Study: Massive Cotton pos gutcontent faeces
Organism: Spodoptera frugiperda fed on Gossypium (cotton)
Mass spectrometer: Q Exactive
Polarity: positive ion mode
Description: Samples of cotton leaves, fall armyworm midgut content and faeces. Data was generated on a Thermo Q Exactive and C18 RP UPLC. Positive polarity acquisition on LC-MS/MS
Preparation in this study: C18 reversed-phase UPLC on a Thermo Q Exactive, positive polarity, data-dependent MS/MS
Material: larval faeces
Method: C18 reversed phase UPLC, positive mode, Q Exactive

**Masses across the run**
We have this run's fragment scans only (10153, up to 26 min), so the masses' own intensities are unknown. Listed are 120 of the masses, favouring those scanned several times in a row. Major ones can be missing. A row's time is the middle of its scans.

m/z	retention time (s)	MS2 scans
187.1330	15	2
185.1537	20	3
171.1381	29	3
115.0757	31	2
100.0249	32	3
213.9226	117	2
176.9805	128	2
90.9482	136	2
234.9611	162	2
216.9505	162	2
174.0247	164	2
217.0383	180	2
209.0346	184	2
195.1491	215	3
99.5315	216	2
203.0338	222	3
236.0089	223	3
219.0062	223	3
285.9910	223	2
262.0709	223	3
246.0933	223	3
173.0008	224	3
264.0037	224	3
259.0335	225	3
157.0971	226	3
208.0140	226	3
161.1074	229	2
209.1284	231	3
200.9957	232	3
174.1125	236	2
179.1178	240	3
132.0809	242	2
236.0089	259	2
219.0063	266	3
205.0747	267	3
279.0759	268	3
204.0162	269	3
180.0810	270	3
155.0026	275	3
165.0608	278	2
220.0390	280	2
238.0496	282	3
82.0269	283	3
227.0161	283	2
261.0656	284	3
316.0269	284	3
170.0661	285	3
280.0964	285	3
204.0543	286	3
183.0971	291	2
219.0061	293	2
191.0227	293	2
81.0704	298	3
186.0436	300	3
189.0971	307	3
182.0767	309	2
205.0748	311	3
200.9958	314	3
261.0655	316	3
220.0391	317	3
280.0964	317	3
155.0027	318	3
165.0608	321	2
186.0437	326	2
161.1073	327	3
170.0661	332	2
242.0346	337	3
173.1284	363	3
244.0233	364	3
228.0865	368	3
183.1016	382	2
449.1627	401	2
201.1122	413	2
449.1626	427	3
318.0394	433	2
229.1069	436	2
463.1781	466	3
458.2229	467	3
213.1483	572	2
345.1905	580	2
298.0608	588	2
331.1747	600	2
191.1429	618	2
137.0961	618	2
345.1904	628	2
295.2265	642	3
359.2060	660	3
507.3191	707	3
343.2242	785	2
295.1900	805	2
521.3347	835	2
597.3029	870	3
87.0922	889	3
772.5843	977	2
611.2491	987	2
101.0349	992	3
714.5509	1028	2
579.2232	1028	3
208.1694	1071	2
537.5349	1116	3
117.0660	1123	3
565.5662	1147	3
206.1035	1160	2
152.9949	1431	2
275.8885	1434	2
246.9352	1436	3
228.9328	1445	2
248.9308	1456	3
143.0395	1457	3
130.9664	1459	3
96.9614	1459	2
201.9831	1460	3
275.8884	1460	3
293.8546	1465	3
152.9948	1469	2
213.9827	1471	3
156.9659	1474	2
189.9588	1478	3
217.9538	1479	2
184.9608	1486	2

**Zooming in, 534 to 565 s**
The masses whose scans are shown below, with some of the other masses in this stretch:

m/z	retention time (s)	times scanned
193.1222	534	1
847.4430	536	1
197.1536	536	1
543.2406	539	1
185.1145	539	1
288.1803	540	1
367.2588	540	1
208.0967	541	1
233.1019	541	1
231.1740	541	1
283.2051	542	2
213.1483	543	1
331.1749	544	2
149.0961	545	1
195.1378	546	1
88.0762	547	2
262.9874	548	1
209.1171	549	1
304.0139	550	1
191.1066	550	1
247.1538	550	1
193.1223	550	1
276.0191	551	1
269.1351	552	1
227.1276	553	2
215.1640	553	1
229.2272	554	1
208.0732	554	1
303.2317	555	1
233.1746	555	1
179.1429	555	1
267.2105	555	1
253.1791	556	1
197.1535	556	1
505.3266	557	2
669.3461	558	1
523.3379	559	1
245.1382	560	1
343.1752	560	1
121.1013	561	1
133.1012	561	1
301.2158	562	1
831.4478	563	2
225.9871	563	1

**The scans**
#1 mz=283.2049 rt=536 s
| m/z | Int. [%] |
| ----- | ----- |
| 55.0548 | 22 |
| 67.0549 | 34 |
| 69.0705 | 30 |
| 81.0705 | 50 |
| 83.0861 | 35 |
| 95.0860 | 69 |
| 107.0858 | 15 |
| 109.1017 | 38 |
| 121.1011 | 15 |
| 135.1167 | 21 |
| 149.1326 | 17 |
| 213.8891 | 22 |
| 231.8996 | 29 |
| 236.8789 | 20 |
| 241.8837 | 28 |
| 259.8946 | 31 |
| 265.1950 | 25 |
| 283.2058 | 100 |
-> Best ion formula, uncertain: C20H27O+.
Peak formulas, by exact mass: 55.0548 C4H7+ | 67.0549 C5H7+ | 69.0705 C5H9+ | 81.0705 C6H9+ | 83.0861 C6H11+ | 95.0860 C7H11+ loss of C13H16O | 107.0858 C8H11+ loss of C12H16O | 109.1017 C8H13+ loss of C12H14O | 121.1011 C9H13+ loss of C11H14O | 135.1167 C10H15+ loss of C10H12O | 149.1326 C11H17+ loss of C9H10O | 265.1950 C20H25+ loss of H2O | 283.2058 C20H27O+ precursor

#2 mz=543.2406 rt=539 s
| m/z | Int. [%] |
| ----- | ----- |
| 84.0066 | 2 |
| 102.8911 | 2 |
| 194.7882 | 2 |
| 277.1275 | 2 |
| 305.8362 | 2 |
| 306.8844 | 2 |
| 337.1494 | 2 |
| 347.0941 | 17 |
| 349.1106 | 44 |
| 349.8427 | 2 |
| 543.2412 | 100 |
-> Best ion formula, uncertain: C24H40NaO12+.
Structure candidates for C24H40O12 [M+Na]+, most likely first: CC(CCC1C=CC(=O)CC1(C)C)OC1OC(COC2OC(CO)C(O)C(O)C2O)C(O)C(O)C1O 0.12 | none of these 0.88
Peak formulas, by exact mass: 277.1275 C10H22NaO7+ | 337.1494 C14H25O9+ | 349.1106 C12H22NaO10+ loss of C12H18O2 | 543.2412 C24H40NaO12+ precursor

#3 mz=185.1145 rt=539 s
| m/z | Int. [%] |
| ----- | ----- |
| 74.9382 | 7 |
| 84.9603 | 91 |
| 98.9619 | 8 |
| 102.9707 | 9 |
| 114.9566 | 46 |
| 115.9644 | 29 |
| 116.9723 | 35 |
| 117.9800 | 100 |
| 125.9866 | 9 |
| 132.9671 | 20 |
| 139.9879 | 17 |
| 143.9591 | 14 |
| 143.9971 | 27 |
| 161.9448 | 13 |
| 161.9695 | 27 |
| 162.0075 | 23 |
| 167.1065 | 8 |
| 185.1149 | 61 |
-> Likely inorganic or metal-containing ion.

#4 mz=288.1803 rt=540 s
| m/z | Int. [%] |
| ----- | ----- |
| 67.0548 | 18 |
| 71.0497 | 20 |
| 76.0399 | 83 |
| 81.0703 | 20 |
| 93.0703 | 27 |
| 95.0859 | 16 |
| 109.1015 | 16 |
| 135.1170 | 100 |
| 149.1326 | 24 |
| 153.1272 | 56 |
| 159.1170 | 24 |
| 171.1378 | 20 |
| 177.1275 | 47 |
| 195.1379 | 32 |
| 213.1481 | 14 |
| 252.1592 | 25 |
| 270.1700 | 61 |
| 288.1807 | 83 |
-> Likely formula C14H25NO5 ([M+H]+, ion C14H26NO5+). Class: Carboxylic acids and derivatives.
Peak formulas, by exact mass: 67.0548 C5H7+ | 71.0497 C4H7O+ | 76.0399 C2H6NO2+ | 81.0703 C6H9+ | 93.0703 C7H9+ loss of C7H17NO5 | 95.0859 C7H11+ loss of C7H15NO5 | 109.1015 C8H13+ loss of C6H13NO5 | 135.1170 C10H15+ loss of C4H11NO5 | 149.1326 C11H17+ loss of C3H9NO5 | 153.1272 C10H17O+ loss of C4H9NO4 | 159.1170 C12H15+ | 171.1378 C10H19O2+ loss of C4H7NO3 | 177.1275 C12H17O+ | 195.1379 C12H19O2+ loss of C2H7NO3 | 252.1592 C14H22NO3+ loss of 2 H2O | 270.1700 C14H24NO4+ loss of H2O | 288.1807 C14H26NO5+ precursor

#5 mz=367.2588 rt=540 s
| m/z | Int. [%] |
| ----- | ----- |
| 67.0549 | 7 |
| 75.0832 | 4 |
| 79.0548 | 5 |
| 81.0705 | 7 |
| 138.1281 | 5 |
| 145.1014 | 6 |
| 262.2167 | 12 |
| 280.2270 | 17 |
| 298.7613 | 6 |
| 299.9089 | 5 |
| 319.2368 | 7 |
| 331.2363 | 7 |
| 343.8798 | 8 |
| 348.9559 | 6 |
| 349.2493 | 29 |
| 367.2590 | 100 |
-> Composition C20H35N2O4+; not identified further.
Structure candidates for C20H34N2O4 [M+H]+, most likely first: CCCCCCC1CCC2(NC(=O)NC2=O)C1CCCCCCC(=O)O 0.34 | none of these 0.66
Peak formulas, by exact mass: 67.0549 C5H7+ | 79.0548 C6H7+ | 81.0705 C6H9+ | 138.1281 C9H16N+ | 145.1014 C11H13+ | 262.2167 C17H28NO+ loss of C3H7NO3 | 280.2270 C17H30NO2+ loss of C3H5NO2 | 349.2493 C20H33N2O3+ loss of H2O | 367.2590 C20H35N2O4+ precursor

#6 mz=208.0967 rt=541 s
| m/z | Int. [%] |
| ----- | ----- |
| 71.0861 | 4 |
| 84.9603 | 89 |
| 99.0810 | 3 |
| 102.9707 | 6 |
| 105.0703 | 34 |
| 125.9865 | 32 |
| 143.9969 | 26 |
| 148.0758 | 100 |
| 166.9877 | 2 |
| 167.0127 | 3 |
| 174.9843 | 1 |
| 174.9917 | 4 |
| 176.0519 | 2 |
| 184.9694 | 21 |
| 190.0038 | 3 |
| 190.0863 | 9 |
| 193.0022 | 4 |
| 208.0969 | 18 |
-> Likely formula C11H13NO3 ([M+H]+, ion C11H14NO3+). Much of the strong signal is not assigned to this ion.

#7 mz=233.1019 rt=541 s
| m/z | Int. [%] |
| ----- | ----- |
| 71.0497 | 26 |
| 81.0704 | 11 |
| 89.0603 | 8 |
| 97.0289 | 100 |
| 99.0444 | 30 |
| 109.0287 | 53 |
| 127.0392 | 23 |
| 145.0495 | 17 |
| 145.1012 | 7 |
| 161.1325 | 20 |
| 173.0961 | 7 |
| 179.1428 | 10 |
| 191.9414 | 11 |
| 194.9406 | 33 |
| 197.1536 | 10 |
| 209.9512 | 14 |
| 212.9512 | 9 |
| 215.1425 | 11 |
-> Composition C10H17O6+; not identified further.
Peak formulas, by exact mass: 71.0497 C4H7O+ loss of C6H10O5 | 81.0704 C6H9+ loss of C4H8O6 | 89.0603 C4H9O2+ loss of C6H8O4 | 97.0289 C5H5O2+ loss of C5H12O4 | 99.0444 C5H7O2+ loss of C5H10O4 | 109.0287 C6H5O2+ | 127.0392 C6H7O3+ loss of C4H10O3 | 145.0495 C6H9O4+ loss of C4H8O2

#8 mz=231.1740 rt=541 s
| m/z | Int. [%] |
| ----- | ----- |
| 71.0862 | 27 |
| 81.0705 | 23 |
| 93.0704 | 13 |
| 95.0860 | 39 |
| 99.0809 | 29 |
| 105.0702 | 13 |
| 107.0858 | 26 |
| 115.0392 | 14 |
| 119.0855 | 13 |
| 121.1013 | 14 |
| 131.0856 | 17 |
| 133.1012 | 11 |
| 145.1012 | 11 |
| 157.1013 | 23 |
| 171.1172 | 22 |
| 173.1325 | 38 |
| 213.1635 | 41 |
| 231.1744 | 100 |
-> Composition C16H23O+; not identified further.
Peak formulas, by exact mass: 71.0862 C5H11+ loss of C11H12O | 81.0705 C6H9+ loss of C10H14O | 93.0704 C7H9+ loss of C9H14O | 95.0860 C7H11+ loss of C9H12O | 99.0809 C6H11O+ loss of C10H12 | 105.0702 C8H9+ loss of C8H14O | 107.0858 C8H11+ loss of C8H12O | 119.0855 C9H11+ loss of C7H12O | 121.1013 C9H13+ loss of C7H10O | 131.0856 C10H11+ loss of C6H12O | 133.1012 C10H13+ loss of C6H10O | 145.1012 C11H13+ loss of C5H10O | 157.1013 C12H13+ loss of C4H10O | 171.1172 C13H15+ loss of C3H8O | 173.1325 C13H17+ loss of C3H6O | 213.1635 C16H21+ loss of H2O | 231.1744 C16H23O+ precursor

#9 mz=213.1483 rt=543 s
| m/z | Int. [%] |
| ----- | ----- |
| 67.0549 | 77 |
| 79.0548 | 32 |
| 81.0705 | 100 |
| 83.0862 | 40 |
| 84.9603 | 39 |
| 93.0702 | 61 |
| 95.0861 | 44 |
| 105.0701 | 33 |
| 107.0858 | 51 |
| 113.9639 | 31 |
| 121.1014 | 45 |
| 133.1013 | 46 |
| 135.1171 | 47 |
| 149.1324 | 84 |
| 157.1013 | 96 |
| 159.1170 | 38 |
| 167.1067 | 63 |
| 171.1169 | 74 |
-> Composition C12H21O3+; not identified further.
Peak formulas, by exact mass: 67.0549 C5H7+ loss of C7H14O3 | 79.0548 C6H7+ loss of C6H14O3 | 81.0705 C6H9+ loss of C6H12O3 | 83.0862 C6H11+ loss of C6H10O3 | 93.0702 C7H9+ loss of C5H12O3 | 95.0861 C7H11+ loss of C5H10O3 | 105.0701 C8H9+ | 107.0858 C8H11+ loss of C4H10O3 | 121.1014 C9H13+ loss of C3H8O3 | 133.1013 C10H13+ | 135.1171 C10H15+ loss of C2H6O3 | 149.1324 C11H17+ loss of CH2O2 + H2O | 159.1170 C12H15+ loss of 3 H2O | 167.1067 C10H15O2+ loss of C2H6O

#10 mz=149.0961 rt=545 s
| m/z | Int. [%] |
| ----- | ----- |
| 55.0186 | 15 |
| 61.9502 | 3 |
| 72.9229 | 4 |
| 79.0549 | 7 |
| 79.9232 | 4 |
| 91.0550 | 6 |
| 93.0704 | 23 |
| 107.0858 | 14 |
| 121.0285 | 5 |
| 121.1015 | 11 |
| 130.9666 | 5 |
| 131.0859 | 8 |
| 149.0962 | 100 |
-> Composition C10H13O+; not identified further.
Peak formulas, by exact mass: 55.0186 C3H3O+ loss of C7H10 | 79.0549 C6H7+ loss of C4H6O | 91.0550 C7H7+ loss of C3H6O | 93.0704 C7H9+ loss of C3H4O | 107.0858 C8H11+ loss of C2H2O | 121.1015 C9H13+ loss of CO | 131.0859 C10H11+ loss of H2O | 149.0962 C10H13O+ precursor

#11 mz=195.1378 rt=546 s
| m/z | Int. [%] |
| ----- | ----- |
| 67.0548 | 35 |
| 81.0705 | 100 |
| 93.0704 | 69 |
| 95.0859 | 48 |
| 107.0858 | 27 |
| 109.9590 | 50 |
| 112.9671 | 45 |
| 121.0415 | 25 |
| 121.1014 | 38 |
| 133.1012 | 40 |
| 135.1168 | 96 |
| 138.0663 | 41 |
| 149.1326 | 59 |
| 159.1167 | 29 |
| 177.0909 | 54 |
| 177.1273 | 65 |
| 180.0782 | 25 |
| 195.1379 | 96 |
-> Composition C12H19O2+; not identified further.
Peak formulas, by exact mass: 67.0548 C5H7+ loss of C7H12O2 | 81.0705 C6H9+ loss of C6H10O2 | 93.0704 C7H9+ loss of C5H10O2 | 95.0859 C7H11+ loss of C5H8O2 | 107.0858 C8H11+ loss of C4H8O2 | 121.1014 C9H13+ loss of C3H6O2 | 133.1012 C10H13+ loss of C2H6O2 | 135.1168 C10H15+ loss of C2H4O2 | 149.1326 C11H17+ loss of CH2O2 | 159.1167 C12H15+ loss of 2 H2O | 177.1273 C12H17O+ loss of H2O | 195.1379 C12H19O2+ precursor

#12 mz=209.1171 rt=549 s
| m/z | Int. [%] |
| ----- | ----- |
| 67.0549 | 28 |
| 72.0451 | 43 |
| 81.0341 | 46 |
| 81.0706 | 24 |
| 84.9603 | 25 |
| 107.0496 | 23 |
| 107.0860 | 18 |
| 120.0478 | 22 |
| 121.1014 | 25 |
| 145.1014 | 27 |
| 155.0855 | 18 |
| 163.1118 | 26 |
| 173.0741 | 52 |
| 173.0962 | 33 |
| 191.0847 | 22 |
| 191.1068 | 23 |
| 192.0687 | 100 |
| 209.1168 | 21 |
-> Composition C12H17O3+; not identified further.
Peak formulas, by exact mass: 67.0549 C5H7+ loss of C7H10O3 | 81.0341 C5H5O+ loss of C7H12O2 | 81.0706 C6H9+ loss of C6H8O3 | 107.0496 C7H7O+ loss of C5H10O2 | 107.0860 C8H11+ loss of C4H6O3 | 121.1014 C9H13+ loss of C3H4O3 | 145.1014 C11H13+ loss of CH2O2 + H2O | 155.0855 C12H11+ loss of 3 H2O | 163.1118 C11H15O+ loss of CH2O2 | 173.0962 C12H13O+ loss of 2 H2O | 191.1068 C12H15O2+ loss of H2O | 209.1168 C12H17O3+ precursor

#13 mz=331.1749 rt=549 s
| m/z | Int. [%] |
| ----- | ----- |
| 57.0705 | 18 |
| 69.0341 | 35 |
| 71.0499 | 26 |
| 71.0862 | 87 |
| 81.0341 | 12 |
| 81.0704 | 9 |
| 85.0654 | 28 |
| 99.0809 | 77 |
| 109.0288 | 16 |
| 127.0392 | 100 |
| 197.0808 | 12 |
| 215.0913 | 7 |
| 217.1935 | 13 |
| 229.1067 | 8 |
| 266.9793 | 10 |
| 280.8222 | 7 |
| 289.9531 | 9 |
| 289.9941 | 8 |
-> Composition C16H27O7+; not identified further.
Peak formulas, by exact mass: 57.0705 C4H9+ | 69.0341 C4H5O+ | 71.0499 C4H7O+ | 71.0862 C5H11+ | 81.0341 C5H5O+ | 81.0704 C6H9+ | 85.0654 C5H9O+ | 99.0809 C6H11O+ | 109.0288 C6H5O2+ | 127.0392 C6H7O3+ | 197.0808 C10H13O4+ loss of C6H14O3 | 215.0913 C10H15O5+ loss of C6H12O2

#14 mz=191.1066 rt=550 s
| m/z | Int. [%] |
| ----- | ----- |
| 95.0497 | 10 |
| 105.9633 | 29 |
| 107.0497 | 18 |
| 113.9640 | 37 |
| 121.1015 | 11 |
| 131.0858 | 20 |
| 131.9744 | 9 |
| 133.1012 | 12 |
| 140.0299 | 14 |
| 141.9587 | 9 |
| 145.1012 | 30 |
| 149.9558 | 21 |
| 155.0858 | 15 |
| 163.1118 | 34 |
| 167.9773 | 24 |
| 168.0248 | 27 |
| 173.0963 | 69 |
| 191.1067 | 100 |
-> Likely formula C12H14O2 ([M+H]+, ion C12H15O2+).
Structure candidates for C12H14O2 [M+H]+, most likely first: CCC=Cc1oc(O)c2c1CCC=C2 0.35 | none of these 0.65
Peak formulas, by exact mass: 95.0497 C6H7O+ loss of C6H8O | 107.0497 C7H7O+ loss of C5H8O | 121.1015 C9H13+ loss of C3H2O2 | 131.0858 C10H11+ loss of C2H4O2 | 133.1012 C10H13+ loss of C2H2O2 | 145.1012 C11H13+ loss of CH2O2 | 155.0858 C12H11+ loss of 2 H2O | 163.1118 C11H15O+ loss of CO | 173.0963 C12H13O+ loss of H2O | 191.1067 C12H15O2+ precursor

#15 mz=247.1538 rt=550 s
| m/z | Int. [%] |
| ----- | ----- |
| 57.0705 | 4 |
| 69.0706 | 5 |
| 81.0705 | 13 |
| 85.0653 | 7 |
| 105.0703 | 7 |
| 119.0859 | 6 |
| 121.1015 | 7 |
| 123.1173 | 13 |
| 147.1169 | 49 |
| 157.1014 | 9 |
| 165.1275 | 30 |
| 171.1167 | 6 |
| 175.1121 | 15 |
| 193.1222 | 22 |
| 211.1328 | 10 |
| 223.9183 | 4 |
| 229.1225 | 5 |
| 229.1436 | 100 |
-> Likely formula C12H22O5 ([M+H]+, ion C12H23O5+).
Peak formulas, by exact mass: 69.0706 C5H9+ loss of C7H14O5 | 81.0705 C6H9+ loss of C6H14O5 | 85.0653 C5H9O+ loss of C7H14O4 | 105.0703 C8H9+ | 119.0859 C9H11+ | 121.1015 C9H13+ | 123.1173 C9H15+ loss of C3H8O5 | 147.1169 C11H15+ | 157.1014 C12H13+ | 165.1275 C11H17O+ | 175.1121 C12H15O+ | 193.1222 C12H17O2+ loss of 3 H2O | 211.1328 C12H19O3+ loss of 2 H2O | 229.1436 C12H21O4+ loss of H2O

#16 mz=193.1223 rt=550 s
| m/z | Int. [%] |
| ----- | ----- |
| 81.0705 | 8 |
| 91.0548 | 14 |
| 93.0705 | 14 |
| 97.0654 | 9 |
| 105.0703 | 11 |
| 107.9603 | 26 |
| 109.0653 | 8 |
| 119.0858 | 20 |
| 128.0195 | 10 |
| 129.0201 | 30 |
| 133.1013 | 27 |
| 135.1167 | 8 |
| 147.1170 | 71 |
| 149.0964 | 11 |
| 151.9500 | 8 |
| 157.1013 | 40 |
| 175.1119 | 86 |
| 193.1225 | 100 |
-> Composition C12H17O2+; not identified further.
Peak formulas, by exact mass: 81.0705 C6H9+ loss of C6H8O2 | 91.0548 C7H7+ loss of C5H10O2 | 93.0705 C7H9+ loss of C5H8O2 | 97.0654 C6H9O+ loss of C6H8O | 105.0703 C8H9+ loss of C4H8O2 | 109.0653 C7H9O+ loss of C5H8O | 119.0858 C9H11+ loss of C3H6O2 | 133.1013 C10H13+ loss of C2H4O2 | 135.1167 C10H15+ loss of C2H2O2 | 147.1170 C11H15+ loss of CH2O2 | 149.0964 C10H13O+ loss of C2H4O | 157.1013 C12H13+ loss of 2 H2O | 175.1119 C12H15O+ loss of H2O | 193.1225 C12H17O2+ precursor

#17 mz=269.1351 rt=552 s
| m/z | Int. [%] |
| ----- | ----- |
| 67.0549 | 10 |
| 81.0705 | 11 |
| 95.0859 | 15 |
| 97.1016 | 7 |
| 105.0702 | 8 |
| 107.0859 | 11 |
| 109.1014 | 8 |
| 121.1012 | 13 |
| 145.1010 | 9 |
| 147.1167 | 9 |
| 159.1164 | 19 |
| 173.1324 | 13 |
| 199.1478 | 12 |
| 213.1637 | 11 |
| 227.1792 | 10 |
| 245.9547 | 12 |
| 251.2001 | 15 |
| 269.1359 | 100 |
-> Appears at about the same time as scan 15, and the two masses fit one molecule, C12H22O5, as [M+H]+ there and [M+Na]+ here. So this ion is probably C12H22NaO5+.

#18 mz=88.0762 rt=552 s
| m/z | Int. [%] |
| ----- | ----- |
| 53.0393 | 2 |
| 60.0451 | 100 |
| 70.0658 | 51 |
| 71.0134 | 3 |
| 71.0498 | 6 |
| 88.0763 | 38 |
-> Likely formula C4H9NO ([M+H]+, ion C4H10NO+).
Structure candidates for C4H9NO [M+H]+, most likely first: N-ethylacetamide, CCNC(C)=O 0.43 | 3-methylazetidin-2-ol, CC1CNC1O 0.06 | 1-methylazetidin-2-ol, CN1CCC1O 0.06 | 2-methylazetidin-2-ol, CC1(O)CCN1 0.04 | none of these 0.41
Peak formulas, by exact mass: 60.0451 C2H6NO+ loss of C2H4 | 70.0658 C4H8N+ loss of H2O | 71.0498 C4H7O+ loss of NH3 | 88.0763 C4H10NO+ precursor

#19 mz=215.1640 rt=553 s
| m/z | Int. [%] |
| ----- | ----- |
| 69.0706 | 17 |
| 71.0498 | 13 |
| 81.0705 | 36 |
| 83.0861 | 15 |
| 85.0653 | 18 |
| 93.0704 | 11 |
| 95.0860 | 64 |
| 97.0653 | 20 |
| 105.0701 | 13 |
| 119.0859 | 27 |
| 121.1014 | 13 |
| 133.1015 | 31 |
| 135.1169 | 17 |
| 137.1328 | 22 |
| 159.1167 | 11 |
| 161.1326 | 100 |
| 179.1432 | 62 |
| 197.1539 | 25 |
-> Likely formula C12H22O3 ([M+H]+, ion C12H23O3+).
Peak formulas, by exact mass: 69.0706 C5H9+ loss of C7H14O3 | 71.0498 C4H7O+ loss of C8H16O2 | 81.0705 C6H9+ loss of C6H14O3 | 83.0861 C6H11+ loss of C6H12O3 | 85.0653 C5H9O+ loss of C7H14O2 | 93.0704 C7H9+ | 95.0860 C7H11+ loss of C5H12O3 | 97.0653 C6H9O+ loss of C6H14O2 | 105.0701 C8H9+ | 119.0859 C9H11+ | 121.1014 C9H13+ | 133.1015 C10H13+ | 135.1169 C10H15+ | 137.1328 C10H17+ loss of C2H6O3 | 161.1326 C12H17+ loss of 3 H2O | 179.1432 C12H19O+ loss of 2 H2O | 197.1539 C12H21O2+ loss of H2O

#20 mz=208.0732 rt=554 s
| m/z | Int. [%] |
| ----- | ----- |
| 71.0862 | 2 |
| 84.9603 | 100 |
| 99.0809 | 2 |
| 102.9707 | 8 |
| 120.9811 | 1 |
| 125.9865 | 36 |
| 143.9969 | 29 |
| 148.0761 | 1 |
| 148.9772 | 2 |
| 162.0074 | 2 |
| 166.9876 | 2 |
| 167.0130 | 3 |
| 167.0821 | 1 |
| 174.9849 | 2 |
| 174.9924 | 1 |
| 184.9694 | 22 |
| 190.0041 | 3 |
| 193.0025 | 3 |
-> Reads as calcium adduct ion (CaC8H17O2Na+).

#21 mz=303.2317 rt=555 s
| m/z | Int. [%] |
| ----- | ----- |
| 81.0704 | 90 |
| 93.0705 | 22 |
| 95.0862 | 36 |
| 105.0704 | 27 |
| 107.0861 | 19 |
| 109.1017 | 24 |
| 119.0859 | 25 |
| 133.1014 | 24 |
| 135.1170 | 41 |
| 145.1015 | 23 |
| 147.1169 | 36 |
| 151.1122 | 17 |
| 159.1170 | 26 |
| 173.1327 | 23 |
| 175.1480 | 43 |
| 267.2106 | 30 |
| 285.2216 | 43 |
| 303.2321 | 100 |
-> Composition C20H31O2+; not identified further.
Peak formulas, by exact mass: 81.0704 C6H9+ | 93.0705 C7H9+ | 95.0862 C7H11+ | 105.0704 C8H9+ loss of C12H22O2 | 107.0861 C8H11+ loss of C12H20O2 | 109.1017 C8H13+ loss of C12H18O2 | 119.0859 C9H11+ loss of C11H20O2 | 133.1014 C10H13+ loss of C10H18O2 | 135.1170 C10H15+ loss of C10H16O2 | 145.1015 C11H13+ loss of C9H18O2 | 147.1169 C11H15+ loss of C9H16O2 | 151.1122 C10H15O+ loss of C10H16O | 159.1170 C12H15+ loss of C8H16O2 | 173.1327 C13H17+ loss of C7H14O2 | 175.1480 C13H19+ loss of C7H12O2 | 267.2106 C20H27+ loss of 2 H2O | 285.2216 C20H29O+ loss of H2O | 303.2321 C20H31O2+ precursor

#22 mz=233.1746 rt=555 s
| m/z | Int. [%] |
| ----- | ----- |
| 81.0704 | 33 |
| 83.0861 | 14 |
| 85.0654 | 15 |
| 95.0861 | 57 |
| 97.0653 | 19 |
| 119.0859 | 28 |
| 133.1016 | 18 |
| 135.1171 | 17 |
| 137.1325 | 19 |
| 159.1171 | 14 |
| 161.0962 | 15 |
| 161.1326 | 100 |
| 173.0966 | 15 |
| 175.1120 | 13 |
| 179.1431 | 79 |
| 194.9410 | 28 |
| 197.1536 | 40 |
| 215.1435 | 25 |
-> Likely formula C12H24O4 ([M+H]+, ion C12H25O4+).
Structure candidates for C12H24O4 [M+H]+, most likely first: 11,12-dihydroxydodecanoic acid, O=C(O)CCCCCCCCCC(O)CO 0.04 | O=C(O)CCCCC(O)CCCCCCO (in silico) 0.03 | O=C(O)CCCCCC(O)CCCCCO (in silico) 0.03 | none of these 0.90
Peak formulas, by exact mass: 81.0704 C6H9+ | 83.0861 C6H11+ loss of C6H14O4 | 85.0654 C5H9O+ loss of C7H16O3 | 95.0861 C7H11+ | 97.0653 C6H9O+ | 119.0859 C9H11+ | 133.1016 C10H13+ | 135.1171 C10H15+ | 137.1325 C10H17+ | 161.1326 C12H17+ | 179.1431 C12H19O+ loss of 3 H2O | 197.1536 C12H21O2+ loss of 2 H2O

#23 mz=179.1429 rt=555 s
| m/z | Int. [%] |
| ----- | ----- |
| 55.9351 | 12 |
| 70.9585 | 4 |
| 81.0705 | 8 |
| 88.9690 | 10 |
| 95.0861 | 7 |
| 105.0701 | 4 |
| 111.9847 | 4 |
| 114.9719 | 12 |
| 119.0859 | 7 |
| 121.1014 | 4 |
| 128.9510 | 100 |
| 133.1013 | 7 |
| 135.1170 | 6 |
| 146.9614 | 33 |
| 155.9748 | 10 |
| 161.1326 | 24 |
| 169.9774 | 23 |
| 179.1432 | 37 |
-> Composition C12H19O+; not identified further. Possibly formed in the source. Much of the strong signal is not assigned to this ion.

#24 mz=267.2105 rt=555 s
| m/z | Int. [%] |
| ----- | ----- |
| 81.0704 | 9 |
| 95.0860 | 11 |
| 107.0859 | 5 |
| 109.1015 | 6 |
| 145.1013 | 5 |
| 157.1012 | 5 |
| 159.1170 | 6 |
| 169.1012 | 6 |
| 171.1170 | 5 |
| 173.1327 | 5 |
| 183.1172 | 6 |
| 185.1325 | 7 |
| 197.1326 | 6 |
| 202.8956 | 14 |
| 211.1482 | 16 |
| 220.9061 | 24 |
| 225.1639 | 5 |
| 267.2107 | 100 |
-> Composition C20H27+; not identified further.
Peak formulas, by exact mass: 81.0704 C6H9+ loss of C14H18 | 95.0860 C7H11+ loss of C13H16 | 107.0859 C8H11+ loss of C12H16 | 109.1015 C8H13+ loss of C12H14 | 145.1013 C11H13+ loss of C9H14 | 157.1012 C12H13+ loss of C8H14 | 159.1170 C12H15+ loss of C8H12 | 169.1012 C13H13+ loss of C7H14 | 171.1170 C13H15+ loss of C7H12 | 173.1327 C13H17+ loss of C7H10 | 183.1172 C14H15+ loss of C6H12 | 185.1325 C14H17+ loss of C6H10 | 197.1326 C15H17+ loss of C5H10 | 211.1482 C16H19+ loss of C4H8 | 225.1639 C17H21+ loss of C3H6 | 267.2107 C20H27+ precursor

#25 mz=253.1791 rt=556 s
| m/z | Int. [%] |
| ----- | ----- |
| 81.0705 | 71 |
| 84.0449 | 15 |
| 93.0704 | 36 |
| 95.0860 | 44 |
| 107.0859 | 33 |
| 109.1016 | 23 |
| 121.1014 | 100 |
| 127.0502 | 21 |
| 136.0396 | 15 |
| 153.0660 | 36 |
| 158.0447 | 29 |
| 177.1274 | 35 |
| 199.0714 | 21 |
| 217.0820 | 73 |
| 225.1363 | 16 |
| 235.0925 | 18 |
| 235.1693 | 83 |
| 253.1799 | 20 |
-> Composition C15H25O3+; not identified further.
Peak formulas, by exact mass: 81.0705 C6H9+ loss of C9H16O3 | 93.0704 C7H9+ loss of C8H16O3 | 95.0860 C7H11+ loss of C8H14O3 | 107.0859 C8H11+ loss of C7H14O3 | 109.1016 C8H13+ loss of C7H12O3 | 121.1014 C9H13+ loss of C6H12O3 | 177.1274 C12H17O+ loss of C3H8O2 | 235.1693 C15H23O2+ loss of H2O | 253.1799 C15H25O3+ precursor

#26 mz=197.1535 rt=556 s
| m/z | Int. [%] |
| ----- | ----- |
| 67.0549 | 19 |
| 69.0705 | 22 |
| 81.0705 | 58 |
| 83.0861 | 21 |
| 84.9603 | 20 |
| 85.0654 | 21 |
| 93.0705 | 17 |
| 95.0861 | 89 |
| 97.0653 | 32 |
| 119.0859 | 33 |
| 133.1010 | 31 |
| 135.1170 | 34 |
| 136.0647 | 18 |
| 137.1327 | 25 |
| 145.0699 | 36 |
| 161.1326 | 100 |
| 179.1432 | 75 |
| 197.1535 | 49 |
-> Comes out with scan 19, and the two masses fit one molecule, C12H22O3, as [M+H]+ there and [M+H-H2O]+ here. The ion is then C12H21O2+.
Peak formulas, by exact mass: 67.0549 C5H7+ loss of C7H14O2 | 69.0705 C5H9+ loss of C7H12O2 | 81.0705 C6H9+ loss of C6H12O2 | 83.0861 C6H11+ loss of C6H10O2 | 85.0654 C5H9O+ loss of C7H12O | 93.0705 C7H9+ loss of C5H12O2 | 95.0861 C7H11+ loss of C5H10O2 | 97.0653 C6H9O+ loss of C6H12O | 119.0859 C9H11+ | 133.1010 C10H13+ | 135.1170 C10H15+ loss of C2H6O2 | 137.1327 C10H17+ loss of C2H4O2 | 161.1326 C12H17+ loss of 2 H2O | 179.1432 C12H19O+ loss of H2O | 197.1535 C12H21O2+ precursor

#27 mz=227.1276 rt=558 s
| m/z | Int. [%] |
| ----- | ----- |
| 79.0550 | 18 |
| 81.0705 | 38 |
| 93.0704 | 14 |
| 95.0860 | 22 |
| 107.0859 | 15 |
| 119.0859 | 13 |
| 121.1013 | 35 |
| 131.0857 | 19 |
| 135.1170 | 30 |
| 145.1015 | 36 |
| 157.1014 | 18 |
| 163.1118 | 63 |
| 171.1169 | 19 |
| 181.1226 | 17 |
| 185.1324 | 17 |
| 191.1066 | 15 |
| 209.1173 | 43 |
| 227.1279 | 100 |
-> Composition C12H19O4+; not identified further.
Peak formulas, by exact mass: 79.0550 C6H7+ loss of C6H12O4 | 81.0705 C6H9+ loss of C6H10O4 | 93.0704 C7H9+ loss of C5H10O4 | 95.0860 C7H11+ loss of C5H8O4 | 107.0859 C8H11+ loss of C4H8O4 | 119.0859 C9H11+ loss of C3H8O4 | 121.1013 C9H13+ loss of C3H6O4 | 131.0857 C10H11+ | 135.1170 C10H15+ loss of C2H4O4 | 145.1015 C11H13+ | 163.1118 C11H15O+ loss of CH2O2 + H2O | 181.1226 C11H17O2+ loss of CH2O2 | 191.1066 C12H15O2+ loss of 2 H2O | 209.1173 C12H17O3+ loss of H2O | 227.1279 C12H19O4+ precursor

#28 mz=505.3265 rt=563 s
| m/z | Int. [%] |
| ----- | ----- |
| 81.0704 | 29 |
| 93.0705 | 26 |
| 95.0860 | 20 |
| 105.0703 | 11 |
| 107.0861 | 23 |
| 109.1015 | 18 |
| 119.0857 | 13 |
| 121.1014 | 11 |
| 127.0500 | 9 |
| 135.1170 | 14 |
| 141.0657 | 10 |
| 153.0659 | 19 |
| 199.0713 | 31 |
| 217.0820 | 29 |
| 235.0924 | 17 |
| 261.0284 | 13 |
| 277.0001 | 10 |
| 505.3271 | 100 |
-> Best ion formula, uncertain: C28H45N2O6+.
Peak formulas, by exact mass: 81.0704 C6H9+ | 93.0705 C7H9+ | 95.0860 C7H11+ | 105.0703 C8H9+ | 107.0861 C8H11+ | 109.1015 C8H13+ | 119.0857 C9H11+ | 121.1014 C9H13+ | 127.0500 C5H7N2O2+ | 135.1170 C10H15+ | 141.0657 C6H9N2O2+ | 153.0659 C7H9N2O2+ | 199.0713 C8H11N2O4+ | 217.0820 C8H13N2O5+ | 235.0924 C8H15N2O6+ | 505.3271 C28H45N2O6+ precursor

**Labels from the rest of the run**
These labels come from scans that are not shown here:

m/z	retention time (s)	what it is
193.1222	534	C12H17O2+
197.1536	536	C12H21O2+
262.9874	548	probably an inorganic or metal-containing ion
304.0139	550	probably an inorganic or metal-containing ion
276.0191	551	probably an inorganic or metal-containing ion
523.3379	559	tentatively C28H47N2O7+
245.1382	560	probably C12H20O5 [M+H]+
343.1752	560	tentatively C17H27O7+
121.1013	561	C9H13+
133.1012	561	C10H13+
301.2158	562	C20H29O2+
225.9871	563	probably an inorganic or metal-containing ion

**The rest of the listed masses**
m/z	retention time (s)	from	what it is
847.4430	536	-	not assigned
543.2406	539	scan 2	tentatively C24H40NaO12+
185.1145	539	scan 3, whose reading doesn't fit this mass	not assigned
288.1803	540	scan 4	probably C14H25NO5 [M+H]+
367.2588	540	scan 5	C20H35N2O4+
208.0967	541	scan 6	probably C11H13NO3 [M+H]+ (the spectrum may be mixed)
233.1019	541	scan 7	C10H17O6+
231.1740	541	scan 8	C16H23O+
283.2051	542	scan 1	tentatively C20H27O+
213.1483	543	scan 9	C12H21O3+
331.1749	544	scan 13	C16H27O7+
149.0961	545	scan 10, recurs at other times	C10H13O+ (perhaps background, or a peak's tail)
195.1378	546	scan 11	C12H19O2+
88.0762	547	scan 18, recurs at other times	probably C4H9NO [M+H]+ (perhaps background, or a peak's tail)
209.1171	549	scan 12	C12H17O3+
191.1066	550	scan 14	probably C12H14O2 [M+H]+
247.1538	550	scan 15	probably C12H22O5 [M+H]+
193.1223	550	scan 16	C12H17O2+
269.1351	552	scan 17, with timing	probably [M+Na]+ of the molecule that gives 247.1538 (C12H22O5)
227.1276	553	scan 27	C12H19O4+
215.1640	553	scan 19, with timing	probably [M+H-H2O]+ of the molecule that gives 233.1746 (C12H24O4)
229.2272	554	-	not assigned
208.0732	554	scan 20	probably a calcium adduct ion
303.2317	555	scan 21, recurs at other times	C20H31O2+ (perhaps background, or a peak's tail)
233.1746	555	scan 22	probably C12H24O4 [M+H]+
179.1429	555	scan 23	probably C12H19O+ (the spectrum may be mixed)
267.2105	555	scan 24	C20H27+
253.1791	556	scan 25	C15H25O3+
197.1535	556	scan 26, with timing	probably [M+H-2H2O]+ of the molecule that gives 233.1746 (C12H24O4)
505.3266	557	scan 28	tentatively C28H45N2O6+
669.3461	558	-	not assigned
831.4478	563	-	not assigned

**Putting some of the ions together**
- At 550 s, 2 masses probably come from one molecule, C12H22O5: 247.1538 [M+H]+ and 269.1351 [M+Na]+.
- At 555 s, 3 masses probably come from one molecule, C12H24O4: 233.1746 [M+H]+, 215.1640 [M+H-H2O]+ and 197.1535 [M+H-2H2O]+.